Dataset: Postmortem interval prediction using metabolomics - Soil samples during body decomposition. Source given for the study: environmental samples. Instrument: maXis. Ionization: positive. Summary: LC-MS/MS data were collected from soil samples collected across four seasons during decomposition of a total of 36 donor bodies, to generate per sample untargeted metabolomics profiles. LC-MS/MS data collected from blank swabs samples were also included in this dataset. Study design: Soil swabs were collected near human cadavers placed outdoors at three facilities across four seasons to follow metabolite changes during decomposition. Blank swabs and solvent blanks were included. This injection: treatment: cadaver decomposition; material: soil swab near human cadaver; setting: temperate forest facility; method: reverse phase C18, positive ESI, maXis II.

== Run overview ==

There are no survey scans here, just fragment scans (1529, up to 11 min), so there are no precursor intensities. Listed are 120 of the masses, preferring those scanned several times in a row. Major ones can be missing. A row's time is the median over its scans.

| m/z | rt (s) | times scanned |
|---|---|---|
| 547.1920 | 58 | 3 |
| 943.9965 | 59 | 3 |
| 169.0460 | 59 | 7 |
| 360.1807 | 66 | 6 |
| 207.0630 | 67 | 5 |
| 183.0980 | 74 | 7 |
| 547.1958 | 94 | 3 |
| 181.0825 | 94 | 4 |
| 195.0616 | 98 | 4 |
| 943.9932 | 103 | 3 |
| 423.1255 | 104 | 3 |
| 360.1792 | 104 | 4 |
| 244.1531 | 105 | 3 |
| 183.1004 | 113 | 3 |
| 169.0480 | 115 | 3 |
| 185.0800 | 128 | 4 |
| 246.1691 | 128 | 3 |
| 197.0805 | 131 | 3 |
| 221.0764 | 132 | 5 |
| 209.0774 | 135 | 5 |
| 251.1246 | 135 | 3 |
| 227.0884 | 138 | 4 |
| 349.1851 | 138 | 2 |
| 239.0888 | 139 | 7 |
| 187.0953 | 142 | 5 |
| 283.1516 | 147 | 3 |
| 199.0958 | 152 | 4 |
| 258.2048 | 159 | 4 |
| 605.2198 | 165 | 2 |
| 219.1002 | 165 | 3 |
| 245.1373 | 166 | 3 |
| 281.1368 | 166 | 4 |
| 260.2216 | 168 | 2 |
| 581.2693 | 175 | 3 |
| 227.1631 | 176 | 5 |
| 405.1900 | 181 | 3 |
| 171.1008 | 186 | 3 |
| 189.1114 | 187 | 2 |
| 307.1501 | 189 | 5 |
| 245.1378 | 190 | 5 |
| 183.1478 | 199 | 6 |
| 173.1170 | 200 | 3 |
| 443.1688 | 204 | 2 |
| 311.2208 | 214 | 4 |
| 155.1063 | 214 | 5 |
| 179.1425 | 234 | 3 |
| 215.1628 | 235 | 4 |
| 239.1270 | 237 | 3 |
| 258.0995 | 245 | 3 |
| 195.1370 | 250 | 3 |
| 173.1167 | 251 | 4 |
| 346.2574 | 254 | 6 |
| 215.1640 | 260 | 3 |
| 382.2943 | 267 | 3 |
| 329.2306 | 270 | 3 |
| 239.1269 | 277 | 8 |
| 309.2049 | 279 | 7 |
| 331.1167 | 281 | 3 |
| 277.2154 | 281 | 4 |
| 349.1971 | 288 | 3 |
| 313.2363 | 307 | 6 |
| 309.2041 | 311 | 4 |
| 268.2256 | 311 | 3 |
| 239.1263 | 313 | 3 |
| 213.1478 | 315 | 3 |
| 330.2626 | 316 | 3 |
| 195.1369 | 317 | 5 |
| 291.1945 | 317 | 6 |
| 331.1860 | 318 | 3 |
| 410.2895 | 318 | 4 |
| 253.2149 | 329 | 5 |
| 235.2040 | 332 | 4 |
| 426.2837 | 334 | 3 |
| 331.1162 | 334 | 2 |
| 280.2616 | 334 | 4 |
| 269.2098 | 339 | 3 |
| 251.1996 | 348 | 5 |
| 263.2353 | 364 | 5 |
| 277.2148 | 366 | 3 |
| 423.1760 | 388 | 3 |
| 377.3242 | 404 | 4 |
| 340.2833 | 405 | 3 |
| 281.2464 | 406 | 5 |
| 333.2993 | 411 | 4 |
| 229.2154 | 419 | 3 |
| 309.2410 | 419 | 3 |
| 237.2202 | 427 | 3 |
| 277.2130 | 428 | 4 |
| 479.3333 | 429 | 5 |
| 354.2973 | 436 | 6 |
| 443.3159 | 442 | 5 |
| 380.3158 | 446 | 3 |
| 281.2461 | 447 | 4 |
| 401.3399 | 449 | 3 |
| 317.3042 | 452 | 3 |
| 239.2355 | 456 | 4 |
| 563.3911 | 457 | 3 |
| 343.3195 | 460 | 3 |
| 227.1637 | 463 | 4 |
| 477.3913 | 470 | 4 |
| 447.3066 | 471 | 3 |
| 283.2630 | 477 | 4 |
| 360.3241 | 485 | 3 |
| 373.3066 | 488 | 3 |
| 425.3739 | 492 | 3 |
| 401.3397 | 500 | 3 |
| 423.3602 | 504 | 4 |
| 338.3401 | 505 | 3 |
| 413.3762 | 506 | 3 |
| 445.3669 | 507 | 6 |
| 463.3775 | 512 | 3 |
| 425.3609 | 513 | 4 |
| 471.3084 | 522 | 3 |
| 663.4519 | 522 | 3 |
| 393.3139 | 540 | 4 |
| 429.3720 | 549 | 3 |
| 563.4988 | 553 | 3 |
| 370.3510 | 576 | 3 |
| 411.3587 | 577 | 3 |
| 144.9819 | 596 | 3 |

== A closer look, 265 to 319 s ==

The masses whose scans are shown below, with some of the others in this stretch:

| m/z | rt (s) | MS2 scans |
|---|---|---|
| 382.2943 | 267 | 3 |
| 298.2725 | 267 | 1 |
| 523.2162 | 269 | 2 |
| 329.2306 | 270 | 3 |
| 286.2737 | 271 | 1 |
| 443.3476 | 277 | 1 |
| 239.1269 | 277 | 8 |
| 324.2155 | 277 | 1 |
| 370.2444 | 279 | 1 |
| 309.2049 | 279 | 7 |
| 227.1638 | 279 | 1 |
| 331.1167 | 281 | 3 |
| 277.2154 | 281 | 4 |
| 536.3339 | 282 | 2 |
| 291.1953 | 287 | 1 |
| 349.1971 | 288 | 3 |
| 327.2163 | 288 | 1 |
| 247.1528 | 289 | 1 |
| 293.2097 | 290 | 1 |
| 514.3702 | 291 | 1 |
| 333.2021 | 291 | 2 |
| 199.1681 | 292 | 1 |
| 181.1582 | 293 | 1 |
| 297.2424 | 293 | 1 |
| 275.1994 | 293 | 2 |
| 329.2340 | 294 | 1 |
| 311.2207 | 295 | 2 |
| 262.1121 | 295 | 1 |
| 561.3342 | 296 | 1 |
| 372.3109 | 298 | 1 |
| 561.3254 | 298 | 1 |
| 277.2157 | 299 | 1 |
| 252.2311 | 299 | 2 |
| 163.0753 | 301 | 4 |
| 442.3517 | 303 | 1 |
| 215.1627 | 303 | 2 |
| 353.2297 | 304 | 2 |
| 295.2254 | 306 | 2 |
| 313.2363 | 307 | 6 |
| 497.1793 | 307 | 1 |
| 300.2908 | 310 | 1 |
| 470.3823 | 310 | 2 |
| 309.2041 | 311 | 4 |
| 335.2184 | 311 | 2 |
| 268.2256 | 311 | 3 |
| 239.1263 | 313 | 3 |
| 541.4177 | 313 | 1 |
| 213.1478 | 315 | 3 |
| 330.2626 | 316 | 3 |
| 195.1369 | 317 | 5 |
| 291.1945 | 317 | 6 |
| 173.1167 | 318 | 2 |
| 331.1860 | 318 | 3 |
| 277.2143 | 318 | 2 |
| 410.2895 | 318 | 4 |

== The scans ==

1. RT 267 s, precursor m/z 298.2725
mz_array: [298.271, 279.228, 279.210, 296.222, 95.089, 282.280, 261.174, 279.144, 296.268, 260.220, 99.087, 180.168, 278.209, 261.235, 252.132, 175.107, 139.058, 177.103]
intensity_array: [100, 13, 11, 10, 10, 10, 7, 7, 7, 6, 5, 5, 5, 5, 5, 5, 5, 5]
Ion formula probably C18H36NO2+.

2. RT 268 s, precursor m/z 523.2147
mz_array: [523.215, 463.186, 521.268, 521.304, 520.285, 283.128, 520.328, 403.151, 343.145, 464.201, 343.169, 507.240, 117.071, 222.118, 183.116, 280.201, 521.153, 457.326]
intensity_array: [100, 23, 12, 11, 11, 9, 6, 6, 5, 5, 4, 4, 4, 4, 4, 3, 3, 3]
Not annotated.

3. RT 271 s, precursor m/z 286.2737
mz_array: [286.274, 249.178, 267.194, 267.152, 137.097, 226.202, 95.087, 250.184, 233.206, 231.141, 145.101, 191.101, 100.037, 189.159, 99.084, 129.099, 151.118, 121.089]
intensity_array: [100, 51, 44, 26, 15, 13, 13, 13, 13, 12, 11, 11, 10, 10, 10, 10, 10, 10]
No annotation.

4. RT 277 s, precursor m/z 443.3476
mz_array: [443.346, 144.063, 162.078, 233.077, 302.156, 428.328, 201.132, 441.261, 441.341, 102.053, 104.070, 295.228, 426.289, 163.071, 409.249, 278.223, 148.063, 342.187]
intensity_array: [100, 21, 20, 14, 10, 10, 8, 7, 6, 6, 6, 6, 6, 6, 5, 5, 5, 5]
Small ions: 104.070 C4H10NO2+, 102.053 C4H8NO2+.

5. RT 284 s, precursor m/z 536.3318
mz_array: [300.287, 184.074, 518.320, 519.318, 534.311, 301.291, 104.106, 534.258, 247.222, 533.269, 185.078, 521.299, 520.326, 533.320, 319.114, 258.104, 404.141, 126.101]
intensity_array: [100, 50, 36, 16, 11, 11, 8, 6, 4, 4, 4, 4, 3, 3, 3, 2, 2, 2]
Ion formula probably C26H51NO8P+. Confidence 0.59.
Fragment ions:
  518.320 C26H49NO7P+
  300.287 C18H38NO2+
  104.106 C5H14NO+

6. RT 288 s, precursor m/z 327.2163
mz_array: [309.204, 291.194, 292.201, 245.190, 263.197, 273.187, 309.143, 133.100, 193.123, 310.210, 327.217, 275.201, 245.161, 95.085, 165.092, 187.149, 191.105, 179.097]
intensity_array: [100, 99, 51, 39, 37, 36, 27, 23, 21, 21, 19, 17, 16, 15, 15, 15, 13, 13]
Ion formula probably C18H31O5+. Confidence 0.82.
Fragment ions:
  327.217 C18H31O5+ precursor
  309.204 C18H29O4+
  291.194 C18H27O3+
  273.187 C18H25O2+
  245.190 C17H25O+
  193.123 C12H17O2+
  165.092 C10H13O2+
  133.100 C10H13+
  95.085 C7H11+

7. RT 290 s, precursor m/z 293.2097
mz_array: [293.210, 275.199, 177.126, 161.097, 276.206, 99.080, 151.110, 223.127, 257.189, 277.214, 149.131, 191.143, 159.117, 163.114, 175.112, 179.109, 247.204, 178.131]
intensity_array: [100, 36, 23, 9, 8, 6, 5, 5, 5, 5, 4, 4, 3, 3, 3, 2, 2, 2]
Composition C18H29O3+; not identified further. Confidence 0.99.
Fragment ions:
  293.210 C18H29O3+ precursor
  275.199 C18H27O2+
  257.189 C18H25O+
  247.204 C17H27O+
  191.143 C13H19O+
  177.126 C12H17O+
  175.112 C12H15O+
  161.097 C11H13O+
  159.117 C12H15+
  151.110 C10H15O+
  149.131 C11H17+
  99.080 C6H11O+

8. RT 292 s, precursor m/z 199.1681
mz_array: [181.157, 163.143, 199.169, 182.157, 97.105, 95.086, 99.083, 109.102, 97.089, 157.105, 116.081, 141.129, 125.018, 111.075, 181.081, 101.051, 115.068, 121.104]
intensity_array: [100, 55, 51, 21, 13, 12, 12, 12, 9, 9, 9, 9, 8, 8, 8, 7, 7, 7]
Ion C12H23O2+, likely [M+H]+ of C12H22O2; structure open. Confidence 0.89. Class: Lactones.
Ranked candidates for C12H22O2 [M+H]+:
  8-pentyloxocan-2-one, CCCCCC1CCCCCC(=O)O1 13%
  7-Hexyloxepan-2-one, CCCCCCC1CCCCC(=O)O1 11%
  5-Dodecanolide, CCCCCCCC1CCCC(=O)O1 8%
  9-butyloxonan-2-one, CCCCC1CCCCCCC(=O)O1 4%
  10-Methylundecan-5-olide, CC(C)CCCCC1CCCC(=O)O1 3%
  something else 61%
Fragment ions:
  199.169 C12H23O2+ precursor
  181.157 C12H21O+
  109.102 C8H13+
  95.086 C7H11+

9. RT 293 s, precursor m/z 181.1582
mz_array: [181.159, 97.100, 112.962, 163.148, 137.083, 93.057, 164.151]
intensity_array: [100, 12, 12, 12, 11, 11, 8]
Ion formula probably C12H21O+.

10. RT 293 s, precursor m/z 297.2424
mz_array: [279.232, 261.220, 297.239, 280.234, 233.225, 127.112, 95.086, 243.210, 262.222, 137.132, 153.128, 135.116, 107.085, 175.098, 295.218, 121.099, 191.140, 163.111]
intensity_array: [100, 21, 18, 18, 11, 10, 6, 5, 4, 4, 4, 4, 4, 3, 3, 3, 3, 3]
Ion C18H33O3+, likely [M+H]+ of C18H32O3; structure open. Confidence 0.86.
Fragment ions:
  297.239 C18H33O3+ precursor
  279.232 C18H31O2+
  261.220 C18H29O+
  243.210 C18H27+
  233.225 C17H29+
  127.112 C8H15O+
  95.086 C7H11+

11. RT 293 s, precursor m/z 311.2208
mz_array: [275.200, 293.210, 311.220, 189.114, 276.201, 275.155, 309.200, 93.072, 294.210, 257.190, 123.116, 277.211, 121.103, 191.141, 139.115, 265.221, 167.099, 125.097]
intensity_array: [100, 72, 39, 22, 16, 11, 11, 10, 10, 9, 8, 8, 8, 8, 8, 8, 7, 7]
Composition C18H31O4+; not identified further. Confidence 1.00.
Fragment ions:
  311.220 C18H31O4+ precursor
  293.210 C18H29O3+
  275.200 C18H27O2+
  257.190 C18H25O+
  191.141 C13H19O+
  189.114 C9H17O4+
  125.097 C8H13O+
  123.116 C9H15+

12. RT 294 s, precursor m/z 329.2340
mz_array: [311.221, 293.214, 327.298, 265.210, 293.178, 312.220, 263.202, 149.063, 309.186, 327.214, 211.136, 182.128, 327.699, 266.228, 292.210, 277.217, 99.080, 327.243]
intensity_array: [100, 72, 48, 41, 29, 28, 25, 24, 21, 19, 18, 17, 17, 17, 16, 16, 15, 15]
Mass differences fit 2 H2O to 293.214.

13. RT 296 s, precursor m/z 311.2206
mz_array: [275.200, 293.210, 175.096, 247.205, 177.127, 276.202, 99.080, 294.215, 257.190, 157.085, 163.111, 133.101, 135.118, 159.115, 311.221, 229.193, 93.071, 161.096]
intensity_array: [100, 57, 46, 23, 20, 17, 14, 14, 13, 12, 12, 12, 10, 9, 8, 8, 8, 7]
Composition C18H31O4+; not identified further. Confidence 1.00. Class: Fatty Acyls.
Fragment ions:
  311.221 C18H31O4+ precursor
  293.210 C18H29O3+
  275.200 C18H27O2+
  257.190 C18H25O+
  247.205 C17H27O+
  229.193 C17H25+
  177.127 C12H17O+
  175.096 C8H15O4+
  163.111 C11H15O+
  161.096 C11H13O+
  159.115 C12H15+
  157.085 C8H13O3+
  135.118 C10H15+
  133.101 C10H13+
  99.080 C6H11O+
  93.071 C7H9+

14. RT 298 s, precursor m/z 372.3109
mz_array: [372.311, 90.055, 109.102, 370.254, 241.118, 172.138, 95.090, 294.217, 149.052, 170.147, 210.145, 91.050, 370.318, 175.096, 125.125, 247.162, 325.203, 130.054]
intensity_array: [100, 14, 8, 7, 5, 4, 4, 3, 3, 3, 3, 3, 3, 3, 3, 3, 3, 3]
Small ions: 109.102 C8H13+, 90.055 C3H8NO2+.

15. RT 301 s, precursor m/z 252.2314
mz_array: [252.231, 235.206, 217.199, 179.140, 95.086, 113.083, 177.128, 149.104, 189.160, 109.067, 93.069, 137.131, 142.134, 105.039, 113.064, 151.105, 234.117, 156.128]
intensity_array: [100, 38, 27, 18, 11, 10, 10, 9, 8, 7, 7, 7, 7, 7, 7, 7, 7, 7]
Ion formula probably C16H30NO+.

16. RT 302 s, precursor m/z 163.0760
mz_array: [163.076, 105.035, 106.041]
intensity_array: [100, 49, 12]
Composition C10H11O2+; not identified further. May be an in-source fragment. Confidence 1.00.
Fragment ions:
  163.076 C10H11O2+ precursor
  105.035 C7H5O+

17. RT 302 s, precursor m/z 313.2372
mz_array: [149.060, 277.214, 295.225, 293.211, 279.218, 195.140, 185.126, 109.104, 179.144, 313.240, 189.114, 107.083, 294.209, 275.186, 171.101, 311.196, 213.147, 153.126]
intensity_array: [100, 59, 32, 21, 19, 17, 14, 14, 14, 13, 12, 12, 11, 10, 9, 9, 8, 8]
Composition C18H33O4+; not identified further. Confidence 0.95.
Fragment ions:
  313.240 C18H33O4+ precursor
  295.225 C18H31O3+
  277.214 C18H29O2+
  213.147 C12H21O3+
  189.114 C9H17O4+
  179.144 C12H19O+
  171.101 C9H15O3+
  153.126 C10H17O+
  149.060 C9H9O2+

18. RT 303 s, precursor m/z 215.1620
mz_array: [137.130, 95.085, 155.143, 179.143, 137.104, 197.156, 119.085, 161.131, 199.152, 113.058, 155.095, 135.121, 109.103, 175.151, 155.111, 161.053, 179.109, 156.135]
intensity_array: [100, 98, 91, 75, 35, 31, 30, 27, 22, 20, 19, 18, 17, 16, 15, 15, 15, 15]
Ion C12H23O3+, likely [M+H]+ of C12H22O3; structure open.

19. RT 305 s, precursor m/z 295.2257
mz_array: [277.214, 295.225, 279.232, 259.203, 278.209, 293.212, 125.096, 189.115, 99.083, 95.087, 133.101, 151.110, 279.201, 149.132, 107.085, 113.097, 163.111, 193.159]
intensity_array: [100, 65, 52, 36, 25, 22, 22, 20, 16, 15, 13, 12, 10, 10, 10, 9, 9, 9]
Composition C18H31O3+; not identified further. Confidence 1.00.
Fragment ions:
  295.225 C18H31O3+ precursor
  277.214 C18H29O2+
  259.203 C18H27O+
  193.159 C13H21O+
  163.111 C11H15O+
  149.132 C11H17+
  133.101 C10H13+
  125.096 C8H13O+
  113.097 C7H13O+
  107.085 C8H11+
  95.087 C7H11+

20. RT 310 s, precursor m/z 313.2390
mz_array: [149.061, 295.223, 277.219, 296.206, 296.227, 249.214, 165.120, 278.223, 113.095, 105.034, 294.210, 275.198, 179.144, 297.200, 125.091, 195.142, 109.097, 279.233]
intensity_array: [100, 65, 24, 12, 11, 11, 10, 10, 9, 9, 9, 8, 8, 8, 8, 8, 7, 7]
Ion formula probably C18H33O4+. A better scan would help confirm this. Confidence 0.87.
Fragment ions:
  295.223 C18H31O3+
  277.219 C18H29O2+
  179.144 C12H19O+
  149.061 C9H9O2+
  113.095 C7H13O+
  105.034 C7H5O+

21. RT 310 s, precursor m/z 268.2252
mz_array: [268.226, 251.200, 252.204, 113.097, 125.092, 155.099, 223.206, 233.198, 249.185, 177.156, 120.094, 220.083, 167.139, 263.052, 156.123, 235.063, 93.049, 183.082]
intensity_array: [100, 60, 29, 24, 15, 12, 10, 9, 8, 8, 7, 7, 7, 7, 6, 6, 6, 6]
Ion formula probably C16H30NO2+.

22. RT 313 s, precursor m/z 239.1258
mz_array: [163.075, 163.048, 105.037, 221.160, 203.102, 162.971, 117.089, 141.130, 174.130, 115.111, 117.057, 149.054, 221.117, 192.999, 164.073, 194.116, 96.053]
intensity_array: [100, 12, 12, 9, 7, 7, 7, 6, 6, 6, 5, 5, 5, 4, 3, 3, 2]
Ion C13H19O4+, likely [M+H]+ of C13H18O4; structure open. Confidence 0.93. Class: Benzene and substituted derivatives. A better scan would help confirm this.
Fragment ions:
  221.117 C13H17O3+
  163.075 C10H11O2+
  117.089 C6H13O2+
  115.111 C7H15O+

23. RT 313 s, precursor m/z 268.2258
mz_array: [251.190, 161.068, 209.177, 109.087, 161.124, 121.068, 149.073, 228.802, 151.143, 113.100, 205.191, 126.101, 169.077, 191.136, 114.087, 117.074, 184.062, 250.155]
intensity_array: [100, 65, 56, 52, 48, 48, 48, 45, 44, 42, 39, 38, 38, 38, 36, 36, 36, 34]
Ion formula probably C16H30NO2+.

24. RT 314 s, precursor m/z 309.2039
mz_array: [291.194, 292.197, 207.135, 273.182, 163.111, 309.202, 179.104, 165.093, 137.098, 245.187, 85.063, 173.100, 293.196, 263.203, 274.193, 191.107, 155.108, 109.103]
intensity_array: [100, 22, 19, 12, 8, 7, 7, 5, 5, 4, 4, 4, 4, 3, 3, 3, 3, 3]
Ion formula probably C18H29O4+. Confidence 0.54.
Fragment ions:
  291.194 C18H27O3+
  273.182 C18H25O2+
  165.093 C10H13O2+
  163.111 C11H15O+

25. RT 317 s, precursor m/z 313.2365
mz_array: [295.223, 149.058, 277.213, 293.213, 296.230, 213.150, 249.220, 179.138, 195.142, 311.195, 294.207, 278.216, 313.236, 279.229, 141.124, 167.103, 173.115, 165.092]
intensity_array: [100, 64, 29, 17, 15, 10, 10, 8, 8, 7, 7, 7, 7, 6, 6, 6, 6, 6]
Composition C18H33O4+; not identified further.

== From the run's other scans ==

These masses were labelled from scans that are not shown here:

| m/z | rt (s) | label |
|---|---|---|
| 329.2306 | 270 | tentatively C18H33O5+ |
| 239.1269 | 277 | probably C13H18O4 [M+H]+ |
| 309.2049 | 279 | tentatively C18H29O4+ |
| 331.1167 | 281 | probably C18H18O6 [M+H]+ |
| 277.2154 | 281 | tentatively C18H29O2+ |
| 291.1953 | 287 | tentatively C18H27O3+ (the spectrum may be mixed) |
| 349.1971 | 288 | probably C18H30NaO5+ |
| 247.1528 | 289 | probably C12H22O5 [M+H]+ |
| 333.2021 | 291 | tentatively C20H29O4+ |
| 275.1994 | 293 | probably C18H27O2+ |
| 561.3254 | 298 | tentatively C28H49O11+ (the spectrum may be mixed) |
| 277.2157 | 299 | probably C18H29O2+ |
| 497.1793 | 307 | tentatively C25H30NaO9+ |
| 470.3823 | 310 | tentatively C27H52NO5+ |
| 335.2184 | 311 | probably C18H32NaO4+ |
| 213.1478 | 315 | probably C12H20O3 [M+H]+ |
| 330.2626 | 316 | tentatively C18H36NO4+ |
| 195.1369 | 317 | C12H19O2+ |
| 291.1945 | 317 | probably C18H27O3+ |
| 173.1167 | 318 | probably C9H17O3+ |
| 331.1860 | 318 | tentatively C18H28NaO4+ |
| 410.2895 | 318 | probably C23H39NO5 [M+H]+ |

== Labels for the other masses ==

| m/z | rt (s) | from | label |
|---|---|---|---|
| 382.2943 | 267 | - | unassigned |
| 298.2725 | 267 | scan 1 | tentatively C18H36NO2+ |
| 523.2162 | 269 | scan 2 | unassigned |
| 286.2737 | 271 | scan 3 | unassigned |
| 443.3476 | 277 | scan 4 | unassigned |
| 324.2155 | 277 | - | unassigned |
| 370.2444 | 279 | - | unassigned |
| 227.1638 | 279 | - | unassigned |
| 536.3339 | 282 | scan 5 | tentatively C26H51NO8P+ |
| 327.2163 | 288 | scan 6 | tentatively C18H31O5+ |
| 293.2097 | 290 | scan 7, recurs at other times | C18H29O3+ (perhaps background, or a peak's tail) |
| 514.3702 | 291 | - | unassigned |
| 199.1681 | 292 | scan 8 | probably C12H22O2 [M+H]+ |
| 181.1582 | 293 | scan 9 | tentatively C12H21O+ |
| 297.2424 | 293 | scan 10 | probably C18H32O3 [M+H]+ |
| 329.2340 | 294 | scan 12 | unassigned |
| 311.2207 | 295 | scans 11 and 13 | C18H31O4+ |
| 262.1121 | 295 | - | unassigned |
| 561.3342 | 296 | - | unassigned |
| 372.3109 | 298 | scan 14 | unassigned |
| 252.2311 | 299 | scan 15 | tentatively C16H30NO+ |
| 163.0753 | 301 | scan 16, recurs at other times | C10H11O2+ (perhaps background, or a peak's tail) |
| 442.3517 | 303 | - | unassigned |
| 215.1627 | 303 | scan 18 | probably C12H22O3 [M+H]+ |
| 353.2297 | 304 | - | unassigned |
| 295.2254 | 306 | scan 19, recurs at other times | C18H31O3+ (perhaps background, or a peak's tail) |
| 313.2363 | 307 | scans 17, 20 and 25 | C18H33O4+ |
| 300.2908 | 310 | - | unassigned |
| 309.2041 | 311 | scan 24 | tentatively C18H29O4+ |
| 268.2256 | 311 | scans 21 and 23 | tentatively C16H30NO2+ |
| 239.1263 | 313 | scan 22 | probably C13H18O4 [M+H]+ |
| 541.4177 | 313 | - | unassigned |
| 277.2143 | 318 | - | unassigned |